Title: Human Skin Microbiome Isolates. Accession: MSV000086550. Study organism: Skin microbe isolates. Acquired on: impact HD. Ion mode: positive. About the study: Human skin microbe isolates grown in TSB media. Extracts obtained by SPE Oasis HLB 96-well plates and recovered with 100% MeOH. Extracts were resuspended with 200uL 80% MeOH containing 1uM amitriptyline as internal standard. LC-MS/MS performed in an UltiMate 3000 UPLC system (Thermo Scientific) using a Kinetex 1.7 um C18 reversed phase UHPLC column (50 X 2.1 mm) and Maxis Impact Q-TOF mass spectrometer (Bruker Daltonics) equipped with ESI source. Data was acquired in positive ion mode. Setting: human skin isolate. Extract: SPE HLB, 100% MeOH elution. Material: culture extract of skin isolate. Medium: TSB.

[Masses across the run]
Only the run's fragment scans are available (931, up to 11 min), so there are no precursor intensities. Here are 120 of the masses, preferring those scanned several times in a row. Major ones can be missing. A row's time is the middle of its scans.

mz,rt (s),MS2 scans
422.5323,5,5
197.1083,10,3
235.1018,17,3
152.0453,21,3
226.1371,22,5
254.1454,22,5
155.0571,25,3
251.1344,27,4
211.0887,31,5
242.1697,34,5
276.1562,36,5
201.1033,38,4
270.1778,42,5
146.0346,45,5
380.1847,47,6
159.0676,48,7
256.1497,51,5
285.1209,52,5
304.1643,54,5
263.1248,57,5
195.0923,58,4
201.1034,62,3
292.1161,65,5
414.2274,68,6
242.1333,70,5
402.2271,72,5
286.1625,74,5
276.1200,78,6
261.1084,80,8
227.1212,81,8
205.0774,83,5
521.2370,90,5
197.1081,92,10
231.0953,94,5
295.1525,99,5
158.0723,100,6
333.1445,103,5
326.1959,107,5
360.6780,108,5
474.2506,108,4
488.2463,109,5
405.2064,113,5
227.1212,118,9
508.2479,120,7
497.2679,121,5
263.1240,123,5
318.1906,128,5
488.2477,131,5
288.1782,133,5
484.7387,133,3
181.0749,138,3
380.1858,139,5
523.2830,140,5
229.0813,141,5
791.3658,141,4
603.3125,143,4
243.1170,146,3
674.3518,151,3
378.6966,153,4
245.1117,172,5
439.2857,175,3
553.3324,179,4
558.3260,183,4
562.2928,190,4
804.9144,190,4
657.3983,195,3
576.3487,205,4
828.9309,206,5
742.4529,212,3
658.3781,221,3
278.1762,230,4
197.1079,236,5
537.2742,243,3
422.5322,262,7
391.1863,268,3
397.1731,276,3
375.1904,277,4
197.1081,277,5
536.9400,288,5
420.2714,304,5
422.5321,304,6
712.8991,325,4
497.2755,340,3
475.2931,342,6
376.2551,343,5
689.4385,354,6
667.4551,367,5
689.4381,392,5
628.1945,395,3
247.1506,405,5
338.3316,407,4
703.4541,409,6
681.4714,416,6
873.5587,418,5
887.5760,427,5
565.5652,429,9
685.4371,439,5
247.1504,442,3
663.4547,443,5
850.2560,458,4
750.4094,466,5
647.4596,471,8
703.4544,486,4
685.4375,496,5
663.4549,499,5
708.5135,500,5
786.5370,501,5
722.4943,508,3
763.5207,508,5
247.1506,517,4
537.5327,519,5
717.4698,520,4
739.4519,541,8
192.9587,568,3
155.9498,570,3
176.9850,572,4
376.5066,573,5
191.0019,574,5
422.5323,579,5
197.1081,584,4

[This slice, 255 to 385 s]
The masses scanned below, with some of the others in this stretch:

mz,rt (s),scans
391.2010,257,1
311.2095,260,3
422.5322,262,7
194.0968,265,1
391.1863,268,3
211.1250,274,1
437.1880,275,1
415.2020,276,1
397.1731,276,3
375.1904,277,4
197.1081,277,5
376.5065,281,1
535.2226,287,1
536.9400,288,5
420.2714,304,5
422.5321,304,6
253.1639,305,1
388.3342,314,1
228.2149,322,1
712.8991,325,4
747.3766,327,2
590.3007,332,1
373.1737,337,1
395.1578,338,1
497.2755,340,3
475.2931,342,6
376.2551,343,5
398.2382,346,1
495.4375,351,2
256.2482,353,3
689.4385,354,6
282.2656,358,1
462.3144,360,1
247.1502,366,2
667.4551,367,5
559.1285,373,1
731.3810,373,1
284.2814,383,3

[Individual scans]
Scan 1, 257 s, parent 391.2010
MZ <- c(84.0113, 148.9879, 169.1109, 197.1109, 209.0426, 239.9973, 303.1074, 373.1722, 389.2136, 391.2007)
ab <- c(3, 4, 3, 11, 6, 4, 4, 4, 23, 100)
No formula scored well. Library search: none.

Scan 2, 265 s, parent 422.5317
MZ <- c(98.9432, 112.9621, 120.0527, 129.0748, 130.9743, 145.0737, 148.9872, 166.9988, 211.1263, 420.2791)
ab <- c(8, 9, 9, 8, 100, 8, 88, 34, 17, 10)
Likely inorganic or metal-containing ion. (p = 0.80)

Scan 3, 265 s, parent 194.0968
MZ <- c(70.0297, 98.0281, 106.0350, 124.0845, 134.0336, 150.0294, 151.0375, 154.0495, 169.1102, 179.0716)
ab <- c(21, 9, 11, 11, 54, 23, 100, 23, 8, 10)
No formula scored well. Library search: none.

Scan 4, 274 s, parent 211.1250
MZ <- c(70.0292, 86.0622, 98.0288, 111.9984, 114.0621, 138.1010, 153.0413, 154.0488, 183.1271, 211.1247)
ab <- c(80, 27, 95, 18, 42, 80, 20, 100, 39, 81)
No formula scored well. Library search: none.

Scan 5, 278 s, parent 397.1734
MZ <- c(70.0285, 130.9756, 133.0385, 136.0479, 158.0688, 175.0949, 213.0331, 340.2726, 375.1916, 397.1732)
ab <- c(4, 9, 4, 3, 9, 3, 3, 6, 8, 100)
Best ion formula, uncertain: C20H26N2NaO5+. This scan alone may not settle the call.

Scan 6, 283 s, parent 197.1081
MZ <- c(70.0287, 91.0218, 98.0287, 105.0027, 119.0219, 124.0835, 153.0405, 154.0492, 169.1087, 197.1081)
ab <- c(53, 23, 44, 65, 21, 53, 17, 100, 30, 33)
No formula scored well. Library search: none.

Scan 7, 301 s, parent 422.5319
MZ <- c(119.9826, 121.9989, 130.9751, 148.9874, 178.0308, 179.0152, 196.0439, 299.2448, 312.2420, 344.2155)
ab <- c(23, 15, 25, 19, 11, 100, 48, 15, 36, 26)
Likely inorganic or metal-containing ion. This scan alone may not settle the call. (p = 0.77)

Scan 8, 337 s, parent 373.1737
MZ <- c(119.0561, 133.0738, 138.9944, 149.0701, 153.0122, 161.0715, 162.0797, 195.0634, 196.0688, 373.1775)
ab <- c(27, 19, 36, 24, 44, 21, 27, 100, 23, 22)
No formula scored well. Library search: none.

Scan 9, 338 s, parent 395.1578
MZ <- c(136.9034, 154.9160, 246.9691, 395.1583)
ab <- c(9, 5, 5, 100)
Best ion formula, uncertain: C20H24N2NaO5+. This scan alone may not settle the call.

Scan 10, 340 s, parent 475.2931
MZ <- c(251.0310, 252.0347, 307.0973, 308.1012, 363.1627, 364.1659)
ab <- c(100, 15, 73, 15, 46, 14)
Best ion formula, uncertain: C26H35N8O+. This ion alone may not settle the call. Some main peaks are unassigned, so the spectrum may be mixed.

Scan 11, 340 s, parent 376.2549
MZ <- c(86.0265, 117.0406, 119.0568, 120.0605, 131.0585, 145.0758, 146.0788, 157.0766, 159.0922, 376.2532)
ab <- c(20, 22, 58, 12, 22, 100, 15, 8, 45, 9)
Fragments with one fitting formula: 159.0922 C10H11N2+, 157.0766 C10H9N2+, 145.0758 C9H9N2+. Often a marker: 159.0922 (tryptophan immonium); isomers are possible. No formula scored well. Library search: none.

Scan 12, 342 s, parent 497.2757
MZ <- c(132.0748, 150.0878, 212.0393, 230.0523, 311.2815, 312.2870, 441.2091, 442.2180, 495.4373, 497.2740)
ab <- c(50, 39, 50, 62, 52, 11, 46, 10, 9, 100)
Best ion formula, uncertain: C26H34N8NaO+. This scan alone may not settle the call.

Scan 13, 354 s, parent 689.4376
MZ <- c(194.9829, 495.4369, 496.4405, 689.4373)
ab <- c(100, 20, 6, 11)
Composition C34H67NaO10P+; not identified further. This ion alone may not settle the call.

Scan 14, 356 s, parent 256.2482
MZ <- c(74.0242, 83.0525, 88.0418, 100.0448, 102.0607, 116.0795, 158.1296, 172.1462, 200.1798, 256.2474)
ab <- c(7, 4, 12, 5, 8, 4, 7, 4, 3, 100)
No formula scored well. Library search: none.

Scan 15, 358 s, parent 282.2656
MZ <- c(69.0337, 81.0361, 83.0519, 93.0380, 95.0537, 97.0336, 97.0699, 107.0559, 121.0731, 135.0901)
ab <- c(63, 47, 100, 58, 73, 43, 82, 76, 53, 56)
Fragments with one fitting formula: 69.0337 C4H5O+. No formula scored well. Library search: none.

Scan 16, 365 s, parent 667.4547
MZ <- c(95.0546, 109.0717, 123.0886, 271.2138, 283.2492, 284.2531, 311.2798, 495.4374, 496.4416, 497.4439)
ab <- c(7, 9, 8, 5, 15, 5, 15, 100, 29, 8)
Best ion formula, uncertain: C34H68O10P+. This scan alone may not settle the call.

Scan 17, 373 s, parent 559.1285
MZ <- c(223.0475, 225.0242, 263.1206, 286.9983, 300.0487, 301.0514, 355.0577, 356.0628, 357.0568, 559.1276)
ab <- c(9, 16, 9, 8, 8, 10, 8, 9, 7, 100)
Best ion formula, uncertain: C26H25ClN6NaO3S+. This scan alone may not settle the call. (p = 0.68).
Peaks:
- 225.0242 = C10H10ClN2S+
- 559.1276 = precursor
Possible structures for C26H25ClN6O3S [M+Na]+ (probability):
- N#CCCN(C1CCCC1)S(=O)(=O)c1ccc(Nc2ncc3c(n2)-c2ccc(Cl)cc2NC(=O)C3)cc1 (8%)
- [C-]#[N+]CCN(C1CCCC1)S(=O)(=O)c1ccc(Nc2ncc3c(n2)-c2ccc(Cl)cc2NC(=O)C3)cc1 (3%)
- not listed (89%)

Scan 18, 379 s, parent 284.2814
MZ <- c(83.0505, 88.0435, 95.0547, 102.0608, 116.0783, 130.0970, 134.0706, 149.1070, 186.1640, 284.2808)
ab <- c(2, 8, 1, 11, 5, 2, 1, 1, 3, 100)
No formula scored well. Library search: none.

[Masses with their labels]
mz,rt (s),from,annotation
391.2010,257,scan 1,unknown
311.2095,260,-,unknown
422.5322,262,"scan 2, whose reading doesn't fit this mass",unknown
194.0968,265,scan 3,unknown
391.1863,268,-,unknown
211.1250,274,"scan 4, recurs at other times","unknown (perhaps background, or a peak's tail)"
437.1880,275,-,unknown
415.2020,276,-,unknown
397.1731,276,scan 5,tentatively C20H26N2NaO5+
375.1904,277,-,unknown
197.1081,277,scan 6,unknown
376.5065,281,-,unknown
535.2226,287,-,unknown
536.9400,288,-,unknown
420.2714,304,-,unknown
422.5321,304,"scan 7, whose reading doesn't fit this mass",unknown
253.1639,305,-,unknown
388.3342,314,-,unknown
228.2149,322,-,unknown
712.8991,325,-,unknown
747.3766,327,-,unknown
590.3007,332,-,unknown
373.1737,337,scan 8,unknown
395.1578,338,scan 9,tentatively C20H24N2NaO5+
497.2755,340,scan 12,tentatively C26H34N8NaO+
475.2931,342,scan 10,tentatively C26H35N8O+ (the spectrum may be mixed)
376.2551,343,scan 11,unknown
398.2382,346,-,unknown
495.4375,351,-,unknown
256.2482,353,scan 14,unknown
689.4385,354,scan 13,probably C34H67NaO10P+
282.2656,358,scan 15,unknown
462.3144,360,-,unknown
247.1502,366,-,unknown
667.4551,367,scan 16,tentatively C34H68O10P+
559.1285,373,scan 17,tentatively C26H25ClN6NaO3S+
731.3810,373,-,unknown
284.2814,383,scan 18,unknown